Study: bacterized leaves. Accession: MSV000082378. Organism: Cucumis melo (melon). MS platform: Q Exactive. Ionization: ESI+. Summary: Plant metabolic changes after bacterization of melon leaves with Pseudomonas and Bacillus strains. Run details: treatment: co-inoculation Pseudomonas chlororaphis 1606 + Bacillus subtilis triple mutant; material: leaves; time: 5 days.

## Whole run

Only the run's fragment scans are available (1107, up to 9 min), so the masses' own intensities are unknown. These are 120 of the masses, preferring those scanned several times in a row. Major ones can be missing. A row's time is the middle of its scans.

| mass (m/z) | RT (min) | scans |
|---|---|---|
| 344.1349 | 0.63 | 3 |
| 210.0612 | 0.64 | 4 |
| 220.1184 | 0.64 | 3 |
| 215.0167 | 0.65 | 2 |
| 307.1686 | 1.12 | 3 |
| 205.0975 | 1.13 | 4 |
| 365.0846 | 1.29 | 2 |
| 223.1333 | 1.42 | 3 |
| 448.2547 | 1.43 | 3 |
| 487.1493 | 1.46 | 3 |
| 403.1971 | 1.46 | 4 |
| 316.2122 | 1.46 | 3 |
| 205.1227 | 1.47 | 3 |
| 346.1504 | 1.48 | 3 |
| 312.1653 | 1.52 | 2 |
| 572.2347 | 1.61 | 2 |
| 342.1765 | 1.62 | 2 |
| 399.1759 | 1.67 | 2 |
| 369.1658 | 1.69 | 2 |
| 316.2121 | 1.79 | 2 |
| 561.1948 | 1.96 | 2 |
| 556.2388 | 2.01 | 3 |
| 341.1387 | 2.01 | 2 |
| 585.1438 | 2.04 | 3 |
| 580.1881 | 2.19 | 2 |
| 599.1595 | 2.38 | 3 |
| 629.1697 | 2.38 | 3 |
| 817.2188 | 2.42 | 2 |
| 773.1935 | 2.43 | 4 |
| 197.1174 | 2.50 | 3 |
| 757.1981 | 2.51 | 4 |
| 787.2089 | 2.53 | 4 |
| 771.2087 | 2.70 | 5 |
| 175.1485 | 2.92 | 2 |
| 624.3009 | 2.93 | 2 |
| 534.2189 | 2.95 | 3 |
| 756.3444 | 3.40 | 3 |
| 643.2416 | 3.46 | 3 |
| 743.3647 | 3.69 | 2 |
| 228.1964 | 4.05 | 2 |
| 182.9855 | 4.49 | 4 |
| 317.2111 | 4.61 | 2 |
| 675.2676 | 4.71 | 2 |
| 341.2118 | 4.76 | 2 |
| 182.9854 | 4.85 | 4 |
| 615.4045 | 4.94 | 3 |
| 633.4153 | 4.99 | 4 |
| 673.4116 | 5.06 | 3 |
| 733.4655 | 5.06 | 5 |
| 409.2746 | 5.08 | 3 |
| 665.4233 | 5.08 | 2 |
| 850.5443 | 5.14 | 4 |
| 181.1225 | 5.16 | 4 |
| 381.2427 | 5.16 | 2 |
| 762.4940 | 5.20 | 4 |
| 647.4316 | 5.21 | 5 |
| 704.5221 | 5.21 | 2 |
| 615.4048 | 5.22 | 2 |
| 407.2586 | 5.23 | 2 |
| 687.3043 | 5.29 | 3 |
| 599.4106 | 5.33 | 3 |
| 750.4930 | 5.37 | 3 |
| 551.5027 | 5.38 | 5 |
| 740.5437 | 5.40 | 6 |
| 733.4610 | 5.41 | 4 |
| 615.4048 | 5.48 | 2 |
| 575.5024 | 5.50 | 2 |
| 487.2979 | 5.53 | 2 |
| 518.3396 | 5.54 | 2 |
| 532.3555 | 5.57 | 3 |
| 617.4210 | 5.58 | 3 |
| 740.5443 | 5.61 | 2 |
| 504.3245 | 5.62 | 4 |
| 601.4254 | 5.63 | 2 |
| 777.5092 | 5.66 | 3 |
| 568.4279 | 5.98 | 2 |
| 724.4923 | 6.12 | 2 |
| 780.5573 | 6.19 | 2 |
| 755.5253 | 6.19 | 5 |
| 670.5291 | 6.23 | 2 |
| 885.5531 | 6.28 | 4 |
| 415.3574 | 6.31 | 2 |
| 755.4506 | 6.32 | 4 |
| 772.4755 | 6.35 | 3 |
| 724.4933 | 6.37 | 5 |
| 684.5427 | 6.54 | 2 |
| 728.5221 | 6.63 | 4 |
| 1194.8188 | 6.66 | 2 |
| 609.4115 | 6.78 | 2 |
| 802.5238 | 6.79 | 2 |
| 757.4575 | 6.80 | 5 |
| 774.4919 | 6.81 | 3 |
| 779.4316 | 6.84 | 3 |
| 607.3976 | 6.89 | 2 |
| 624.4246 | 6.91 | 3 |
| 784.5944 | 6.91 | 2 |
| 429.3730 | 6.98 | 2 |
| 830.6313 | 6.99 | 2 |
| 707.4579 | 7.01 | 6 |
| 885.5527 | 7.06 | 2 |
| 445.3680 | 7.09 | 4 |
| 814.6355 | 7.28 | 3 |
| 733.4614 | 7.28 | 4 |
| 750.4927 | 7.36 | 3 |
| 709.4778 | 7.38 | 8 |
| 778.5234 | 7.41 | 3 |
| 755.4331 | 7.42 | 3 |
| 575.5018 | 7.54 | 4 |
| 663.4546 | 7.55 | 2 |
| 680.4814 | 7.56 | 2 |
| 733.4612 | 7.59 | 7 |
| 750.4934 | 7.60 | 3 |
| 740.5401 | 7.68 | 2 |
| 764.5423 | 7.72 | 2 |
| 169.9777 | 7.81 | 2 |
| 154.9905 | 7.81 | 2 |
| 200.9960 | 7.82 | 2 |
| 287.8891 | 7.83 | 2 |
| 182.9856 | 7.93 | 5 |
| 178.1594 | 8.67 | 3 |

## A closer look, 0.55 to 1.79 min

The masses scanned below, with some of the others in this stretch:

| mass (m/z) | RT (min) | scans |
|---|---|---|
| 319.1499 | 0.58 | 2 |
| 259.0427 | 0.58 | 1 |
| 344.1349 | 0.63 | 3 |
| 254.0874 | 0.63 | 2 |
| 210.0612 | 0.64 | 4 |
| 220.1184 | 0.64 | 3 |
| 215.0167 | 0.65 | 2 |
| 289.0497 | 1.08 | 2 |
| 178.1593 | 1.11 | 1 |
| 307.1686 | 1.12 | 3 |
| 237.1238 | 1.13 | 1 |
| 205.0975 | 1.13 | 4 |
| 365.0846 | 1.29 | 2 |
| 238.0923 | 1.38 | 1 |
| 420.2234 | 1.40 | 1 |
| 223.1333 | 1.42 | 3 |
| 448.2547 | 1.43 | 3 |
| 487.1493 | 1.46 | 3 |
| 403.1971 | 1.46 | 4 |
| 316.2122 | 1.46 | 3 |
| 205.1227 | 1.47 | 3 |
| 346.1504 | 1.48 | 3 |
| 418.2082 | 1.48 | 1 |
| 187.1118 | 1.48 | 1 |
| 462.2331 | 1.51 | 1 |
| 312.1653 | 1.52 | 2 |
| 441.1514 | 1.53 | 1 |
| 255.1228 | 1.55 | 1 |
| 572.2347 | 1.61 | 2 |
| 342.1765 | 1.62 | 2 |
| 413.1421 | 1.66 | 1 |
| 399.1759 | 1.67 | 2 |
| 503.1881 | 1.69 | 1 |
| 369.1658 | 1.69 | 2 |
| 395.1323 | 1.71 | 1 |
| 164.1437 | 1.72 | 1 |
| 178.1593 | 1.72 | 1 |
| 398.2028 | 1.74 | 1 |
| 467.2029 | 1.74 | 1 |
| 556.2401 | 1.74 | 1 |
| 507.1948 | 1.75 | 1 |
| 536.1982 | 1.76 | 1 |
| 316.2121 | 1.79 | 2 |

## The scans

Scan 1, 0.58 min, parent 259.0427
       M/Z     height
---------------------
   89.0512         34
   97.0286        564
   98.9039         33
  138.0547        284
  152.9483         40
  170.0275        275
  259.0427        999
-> C8H12NaO8+; most likely C8H12O8 as [M+Na]+. No structure assigned. Another ion of the same compound would help confirm this.
Fragment ions:
  m/z 259.0427 C8H12NaO8+ precursor
  m/z 97.0286 C5H5O2+

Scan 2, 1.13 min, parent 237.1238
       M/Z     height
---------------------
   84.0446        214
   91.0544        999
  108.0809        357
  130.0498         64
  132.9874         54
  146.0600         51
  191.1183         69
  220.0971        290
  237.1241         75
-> C12H17N2O3+; most likely C12H16N2O3 as [M+H]+. No structure assigned. Class: Carboxylic acids and derivatives.
Fragment ions:
  m/z 237.1241 C12H17N2O3+ precursor
  m/z 220.0971 C12H14NO3+ (NH3 lost)
  m/z 191.1183 C11H15N2O+ (CH2O2 lost)
  m/z 146.0600 C9H8NO+ (C3H9NO2 lost)
  m/z 130.0498 C5H8NO3+
  m/z 108.0809 C7H10N+
  m/z 91.0544 C7H7+
  m/z 84.0446 C4H6NO+
Candidates for C12H16N2O3 [M+H]+, with the chance of each:
  2-amino-5-(benzylamino)-5-oxopentanoic acid, NC(CCC(=O)NCc1ccccc1)C(=O)O (in silico): 0.22
  not listed: 0.78

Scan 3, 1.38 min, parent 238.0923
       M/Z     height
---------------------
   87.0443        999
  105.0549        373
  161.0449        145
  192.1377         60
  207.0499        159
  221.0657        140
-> The ion is C8H16NO7+. Class: Carboxylic acids and derivatives.
Fragment ions:
  m/z 221.0657 C8H13O7+ (NH3 lost)
  m/z 207.0499 C7H11O7+ (CH5N lost)
  m/z 161.0449 C6H9O5+ (C2H7NO2 lost)
  m/z 105.0549 C4H9O3+
  m/z 87.0443 C4H7O2+

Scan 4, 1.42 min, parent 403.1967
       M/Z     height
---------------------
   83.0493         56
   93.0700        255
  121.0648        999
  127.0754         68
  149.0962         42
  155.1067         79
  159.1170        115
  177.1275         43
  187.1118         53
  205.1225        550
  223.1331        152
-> C19H31O9+; most likely C19H30O9 as [M+H]+. No structure assigned.
Fragment ions:
  m/z 223.1331 C13H19O3+
  m/z 205.1225 C13H17O2+
  m/z 187.1118 C13H15O+
  m/z 177.1275 C12H17O+
  m/z 159.1170 C12H15+
  m/z 155.1067 C9H15O2+
  m/z 149.0962 C10H13O+
  m/z 127.0754 C7H11O2+
  m/z 121.0648 C8H9O+
  m/z 93.0700 C7H9+
  m/z 83.0493 C5H7O+

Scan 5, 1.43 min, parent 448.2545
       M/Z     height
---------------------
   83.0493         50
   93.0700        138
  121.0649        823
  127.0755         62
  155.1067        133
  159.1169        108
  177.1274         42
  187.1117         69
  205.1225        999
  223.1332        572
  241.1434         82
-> Tentative composition C21H38NO9+.
Fragment ions:
  m/z 241.1434 C13H21O4+
  m/z 223.1332 C13H19O3+
  m/z 205.1225 C13H17O2+
  m/z 187.1117 C13H15O+
  m/z 177.1274 C12H17O+
  m/z 159.1169 C12H15+
  m/z 155.1067 C9H15O2+
  m/z 127.0755 C7H11O2+
  m/z 121.0649 C8H9O+
  m/z 93.0700 C7H9+
  m/z 83.0493 C5H7O+

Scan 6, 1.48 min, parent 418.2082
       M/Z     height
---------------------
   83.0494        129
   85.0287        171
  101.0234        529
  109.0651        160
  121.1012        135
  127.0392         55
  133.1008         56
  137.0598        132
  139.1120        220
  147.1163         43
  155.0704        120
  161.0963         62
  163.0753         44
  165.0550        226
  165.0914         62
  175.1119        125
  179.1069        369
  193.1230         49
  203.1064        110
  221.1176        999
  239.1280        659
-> Tentative composition C19H32NO9+.
Fragment ions:
  m/z 239.1280 C13H19O4+
  m/z 221.1176 C13H17O3+
  m/z 203.1064 C13H15O2+
  m/z 193.1230 C12H17O2+
  m/z 179.1069 C11H15O2+
  m/z 175.1119 C12H15O+
  m/z 165.0914 C10H13O2+
  m/z 165.0550 C9H9O3+
  m/z 163.0753 C10H11O2+
  m/z 161.0963 C11H13O+
  m/z 155.0704 C8H11O3+
  m/z 147.1163 C11H15+
  m/z 139.1120 C9H15O+
  m/z 137.0598 C8H9O2+
  m/z 133.1008 C10H13+
  m/z 127.0392 C6H7O3+
  m/z 121.1012 C9H13+
  m/z 109.0651 C7H9O+
  m/z 101.0234 C4H5O3+
  m/z 85.0287 C4H5O2+
  m/z 83.0494 C5H7O+

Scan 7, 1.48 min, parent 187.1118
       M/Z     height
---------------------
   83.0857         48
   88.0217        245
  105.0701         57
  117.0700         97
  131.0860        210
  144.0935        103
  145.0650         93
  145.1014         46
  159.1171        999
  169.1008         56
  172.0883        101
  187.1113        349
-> The ion is C13H15O+.
Fragment ions:
  m/z 187.1113 C13H15O+ precursor
  m/z 172.0883 C12H12O+•
  m/z 169.1008 C13H13+ (H2O lost)
  m/z 159.1171 C12H15+ (CO lost)
  m/z 145.1014 C11H13+ (C2H2O lost)
  m/z 145.0650 C10H9O+ (C3H6 lost)
  m/z 144.0935 C11H12+•
  m/z 131.0860 C10H11+ (C3H4O lost)
  m/z 117.0700 C9H9+ (C4H6O lost)
  m/z 105.0701 C8H9+ (C5H6O lost)
  m/z 83.0857 C6H11+

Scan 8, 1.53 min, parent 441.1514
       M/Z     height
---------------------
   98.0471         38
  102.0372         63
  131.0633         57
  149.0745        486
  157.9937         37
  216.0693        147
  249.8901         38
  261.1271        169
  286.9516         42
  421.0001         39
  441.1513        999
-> Comes out with scan 4, and the two masses fit one molecule, C19H30O9, as [M+H]+ there and [M+K]+ here. Without that clue: Tentative formulas, best first: C20H29N2O5S2+ 0.41. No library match.

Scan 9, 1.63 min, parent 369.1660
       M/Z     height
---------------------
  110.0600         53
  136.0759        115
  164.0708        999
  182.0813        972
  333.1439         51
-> Tentative composition C17H25N2O7+. Another ion of the same compound would help confirm this.
Fragment ions:
  m/z 333.1439 C17H21N2O5+ (2 H2O lost)
  m/z 182.0813 C9H12NO3+
  m/z 164.0708 C9H10NO2+
  m/z 136.0759 C8H10NO+
  m/z 110.0600 C6H8NO+

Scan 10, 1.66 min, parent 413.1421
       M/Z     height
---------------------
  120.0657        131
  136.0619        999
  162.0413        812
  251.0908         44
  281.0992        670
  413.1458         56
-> Likely N6-Threonylcarbamoyladenosine, CC(O)C(NC(=O)Nc1ncnc2c1ncn2C1OC(CO)C(O)C1O)C(=O)O (C15H20N6O8, [M+H]+).
Fragment ions:
  m/z 413.1458 C15H21N6O8+ precursor
  m/z 281.0992 C10H13N6O4+ (*n1cnc2c(NC(=O)NC(C(=O)O)C(C)O)ncnc21)
  m/z 162.0413 C6H4N5O+
  m/z 136.0619 C5H6N5+ protonated adenine
  m/z 120.0657 C4H10NO3+ (*NC(C(=O)O)C(C)O)
Candidates for C15H20N6O8 [M+H]+, with the chance of each:
  N6-Threonylcarbamoyladenosine, CC(O)C(NC(=O)Nc1ncnc2c1ncn2C1OC(CO)C(O)C1O)C(=O)O: 0.76
  not listed: 0.24

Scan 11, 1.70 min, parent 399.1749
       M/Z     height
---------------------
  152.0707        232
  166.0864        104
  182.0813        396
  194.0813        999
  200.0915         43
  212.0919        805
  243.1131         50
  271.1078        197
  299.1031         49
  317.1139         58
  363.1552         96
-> Tentative composition C18H27N2O8+.
Fragment ions:
  m/z 363.1552 C18H23N2O6+ (2 H2O lost)
  m/z 317.1139 C16H17N2O5+
  m/z 299.1031 C16H15N2O4+
  m/z 271.1078 C15H15N2O3+
  m/z 212.0919 C10H14NO4+
  m/z 200.0915 C9H14NO4+
  m/z 194.0813 C10H12NO3+
  m/z 182.0813 C9H12NO3+
  m/z 166.0864 C9H12NO2+
  m/z 152.0707 C8H10NO2+

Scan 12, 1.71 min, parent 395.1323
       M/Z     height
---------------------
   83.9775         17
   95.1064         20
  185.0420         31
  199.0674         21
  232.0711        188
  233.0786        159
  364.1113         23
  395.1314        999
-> [M+Na]+ of C17H24O9; probably Syringin, COc1cc(C=CCO)cc(OC)c1OC1OC(CO)C(O)C(O)C1O or a near isomer. Class: Organooxygen compounds.
Fragment ions:
  m/z 395.1314 C17H24NaO9+ precursor
  m/z 233.0786 C11H14NaO4+
  m/z 232.0711 C11H13NaO4+•
  m/z 185.0420 C6H10NaO5+

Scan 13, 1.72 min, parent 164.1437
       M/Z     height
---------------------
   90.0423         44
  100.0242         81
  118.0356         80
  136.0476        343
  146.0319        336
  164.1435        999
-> Tentative composition C11H18N+. This scan alone may not settle the call.

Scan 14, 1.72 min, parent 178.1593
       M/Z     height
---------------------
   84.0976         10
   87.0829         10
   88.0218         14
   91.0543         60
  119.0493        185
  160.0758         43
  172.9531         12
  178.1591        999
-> Tentative composition C12H20N+.

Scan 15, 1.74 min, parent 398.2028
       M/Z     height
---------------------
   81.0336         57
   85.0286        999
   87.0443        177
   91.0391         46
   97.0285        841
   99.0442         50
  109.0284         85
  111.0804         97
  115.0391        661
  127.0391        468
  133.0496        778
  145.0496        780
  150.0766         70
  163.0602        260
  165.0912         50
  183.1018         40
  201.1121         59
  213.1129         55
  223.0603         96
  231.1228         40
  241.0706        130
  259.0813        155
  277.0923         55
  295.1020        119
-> Tentatively C=C(C)CCOC1OC(COC2OCC(O)C(O)C2O)C(O)C(O)C1O or a related isomer (C16H28O10, [M+NH4]+).
Fragment ions:
  m/z 295.1020 C11H19O9+
  m/z 231.1228 C11H19O5+
  m/z 213.1129 C11H17O4+
  m/z 201.1121 C10H17O4+
  m/z 183.1018 C10H15O3+
  m/z 165.0912 C10H13O2+
  m/z 163.0602 C6H11O5+
  m/z 150.0766 C5H12NO4+
  m/z 145.0496 C6H9O4+
  m/z 133.0496 C5H9O4+
  m/z 127.0391 C6H7O3+
  m/z 115.0391 C5H7O3+
  m/z 111.0804 C7H11O+
  m/z 109.0284 C6H5O2+
  m/z 99.0442 C5H7O2+
  m/z 97.0285 C5H5O2+
  m/z 91.0391 C3H7O3+
  m/z 87.0443 C4H7O2+
  m/z 85.0286 C4H5O2+
  m/z 81.0336 C5H5O+
Candidates for C16H28O10 [M+NH4]+, with the chance of each:
  C=C(C)CCOC1OC(COC2OCC(O)C(O)C2O)C(O)C(O)C1O: 0.08
  C=C(C)CCOC1OC(COC2OC(CO)C(O)C2O)C(O)C(O)C1O: 0.05
  CCC=CCOC1OC(COC2OCC(O)C(O)C2O)C(O)C(O)C1O: 0.05
  not listed: 0.82

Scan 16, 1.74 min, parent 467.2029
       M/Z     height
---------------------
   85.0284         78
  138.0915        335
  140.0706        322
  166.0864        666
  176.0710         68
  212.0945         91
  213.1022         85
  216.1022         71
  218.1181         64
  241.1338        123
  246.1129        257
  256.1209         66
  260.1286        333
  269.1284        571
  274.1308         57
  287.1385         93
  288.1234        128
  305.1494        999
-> Tentative composition C22H31N2O9+.
Fragment ions:
  m/z 305.1494 C16H21N2O4+
  m/z 288.1234 C16H18NO4+
  m/z 287.1385 C16H19N2O3+
  m/z 269.1284 C16H17N2O2+
  m/z 260.1286 C15H18NO3+
  m/z 246.1129 C14H16NO3+
  m/z 241.1338 C15H17N2O+
  m/z 218.1181 C13H16NO2+
  m/z 216.1022 C13H14NO2+
  m/z 213.1022 C13H13N2O+
  m/z 176.0710 C10H10NO2+
  m/z 166.0864 C9H12NO2+
  m/z 140.0706 C7H10NO2+
  m/z 138.0915 C8H12NO+
  m/z 85.0284 C4H5O2+

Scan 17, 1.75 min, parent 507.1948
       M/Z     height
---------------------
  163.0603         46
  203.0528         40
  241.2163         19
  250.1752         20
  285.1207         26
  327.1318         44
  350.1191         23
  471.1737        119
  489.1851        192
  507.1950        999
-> C22H32N2NaO10+; most likely C22H32N2O10 as [M+Na]+. No structure assigned.
Fragment ions:
  m/z 507.1950 C22H32N2NaO10+ precursor
  m/z 489.1851 C22H30N2NaO9+ (H2O lost)
  m/z 327.1318 C16H20N2NaO4+
  m/z 285.1207 C14H18N2NaO3+
  m/z 241.2163 C15H29O2+
  m/z 203.0528 C6H12NaO6+
  m/z 163.0603 C6H11O5+

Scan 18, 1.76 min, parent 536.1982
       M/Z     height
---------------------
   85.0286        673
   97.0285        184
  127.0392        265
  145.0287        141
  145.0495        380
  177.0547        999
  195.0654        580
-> C22H34NO14+; most likely C22H30O14 as [M+NH4]+. No structure assigned. Class: Organooxygen compounds.
Fragment ions:
  m/z 195.0654 C10H11O4+
  m/z 177.0547 C10H9O3+
  m/z 145.0495 C6H9O4+
  m/z 145.0287 C9H5O2+
  m/z 127.0392 C6H7O3+
  m/z 97.0285 C5H5O2+
  m/z 85.0286 C4H5O2+
Candidates for C22H30O14 [M+NH4]+, with the chance of each:
  COc1cc(C=CC(=O)O)ccc1OC1OC(COC2OC(CO)C(O)C(O)C2O)C(O)C(O)C1O (in silico): 0.07
  COc1cc(C=CC(=O)O)ccc1OC1OC(CO)C(OC2OC(CO)C(O)C(O)C2O)C(O)C1O: 0.04
  COc1cc(C=CC(=O)O)ccc1OC1OC(CO)C(O)C(O)C1OC1OC(CO)C(O)C(O)C1O (in silico): 0.03
  not listed: 0.86

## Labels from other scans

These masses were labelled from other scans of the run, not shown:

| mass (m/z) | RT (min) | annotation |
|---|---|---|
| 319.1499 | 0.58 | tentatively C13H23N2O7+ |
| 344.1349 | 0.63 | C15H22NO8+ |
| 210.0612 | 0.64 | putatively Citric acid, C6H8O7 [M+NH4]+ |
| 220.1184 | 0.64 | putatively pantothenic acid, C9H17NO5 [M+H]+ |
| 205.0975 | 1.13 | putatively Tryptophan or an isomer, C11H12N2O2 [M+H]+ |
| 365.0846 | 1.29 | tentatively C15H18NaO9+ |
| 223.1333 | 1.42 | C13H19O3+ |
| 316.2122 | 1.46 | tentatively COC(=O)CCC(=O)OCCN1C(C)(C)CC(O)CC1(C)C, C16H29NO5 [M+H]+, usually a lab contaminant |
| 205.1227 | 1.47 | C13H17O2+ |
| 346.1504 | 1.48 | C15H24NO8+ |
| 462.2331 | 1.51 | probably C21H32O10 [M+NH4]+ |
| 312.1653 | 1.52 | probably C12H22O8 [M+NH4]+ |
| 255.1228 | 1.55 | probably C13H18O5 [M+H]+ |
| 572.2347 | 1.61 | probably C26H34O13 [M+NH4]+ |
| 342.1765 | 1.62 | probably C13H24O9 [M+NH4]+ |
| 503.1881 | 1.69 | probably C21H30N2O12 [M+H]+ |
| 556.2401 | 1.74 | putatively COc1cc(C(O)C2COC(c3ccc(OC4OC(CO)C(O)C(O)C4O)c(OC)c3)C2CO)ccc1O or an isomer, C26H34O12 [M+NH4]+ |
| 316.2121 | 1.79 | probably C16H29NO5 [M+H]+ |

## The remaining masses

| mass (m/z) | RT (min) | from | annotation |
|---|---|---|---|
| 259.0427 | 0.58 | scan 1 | probably C8H12O8 [M+Na]+ |
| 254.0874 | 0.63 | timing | probably [M+NH4]+ of the molecule that gives 259.0427 (C8H12O8) |
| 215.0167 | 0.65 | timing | probably [M+Na]+ of the molecule that gives 210.0612 (putatively Citric acid) |
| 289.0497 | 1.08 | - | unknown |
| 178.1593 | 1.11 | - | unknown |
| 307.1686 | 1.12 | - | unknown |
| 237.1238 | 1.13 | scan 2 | probably C12H16N2O3 [M+H]+ |
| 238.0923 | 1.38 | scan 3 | C8H16NO7+ |
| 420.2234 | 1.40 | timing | probably [M+NH4]+ of the molecule that gives 403.1971 (C19H30O9) |
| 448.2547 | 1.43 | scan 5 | tentatively C21H38NO9+ |
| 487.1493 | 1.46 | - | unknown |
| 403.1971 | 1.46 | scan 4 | probably C19H30O9 [M+H]+ |
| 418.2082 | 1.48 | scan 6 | tentatively C19H32NO9+ |
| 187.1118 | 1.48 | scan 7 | C13H15O+ |
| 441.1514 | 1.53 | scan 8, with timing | probably [M+K]+ of the molecule that gives 403.1971 (C19H30O9) |
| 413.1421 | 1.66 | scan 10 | likely N6-Threonylcarbamoyladenosine, C15H20N6O8 [M+H]+ |
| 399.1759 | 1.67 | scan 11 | tentatively C18H27N2O8+ |
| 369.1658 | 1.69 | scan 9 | tentatively C17H25N2O7+ |
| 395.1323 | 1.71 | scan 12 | likely Syringin or an isomer, C17H24O9 [M+Na]+ |
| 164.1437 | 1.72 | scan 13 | tentatively C11H18N+ |
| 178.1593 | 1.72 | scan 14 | tentatively C12H20N+ |
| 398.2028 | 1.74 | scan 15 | tentatively C=C(C)CCOC1OC(COC2OCC(O)C(O)C2O)C(O)C(O)C1O or an isomer, C16H28O10 [M+NH4]+ |
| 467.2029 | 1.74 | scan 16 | tentatively C22H31N2O9+ |
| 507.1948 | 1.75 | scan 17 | probably C22H32N2O10 [M+Na]+ |
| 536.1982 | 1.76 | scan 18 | probably C22H30O14 [M+NH4]+ |

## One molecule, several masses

- At 0.58 min, 2 masses probably come from one molecule, C8H12O8: 259.0427 [M+Na]+ and 254.0874 [M+NH4]+.
- At 0.64 min, 2 masses probably come from one molecule, putatively Citric acid (C6H8O7): 210.0612 [M+NH4]+ and 215.0167 [M+Na]+.
- At 1.46 min, 3 masses probably come from one molecule, C19H30O9: 403.1971 [M+H]+, 420.2234 [M+NH4]+ and 441.1514 [M+K]+.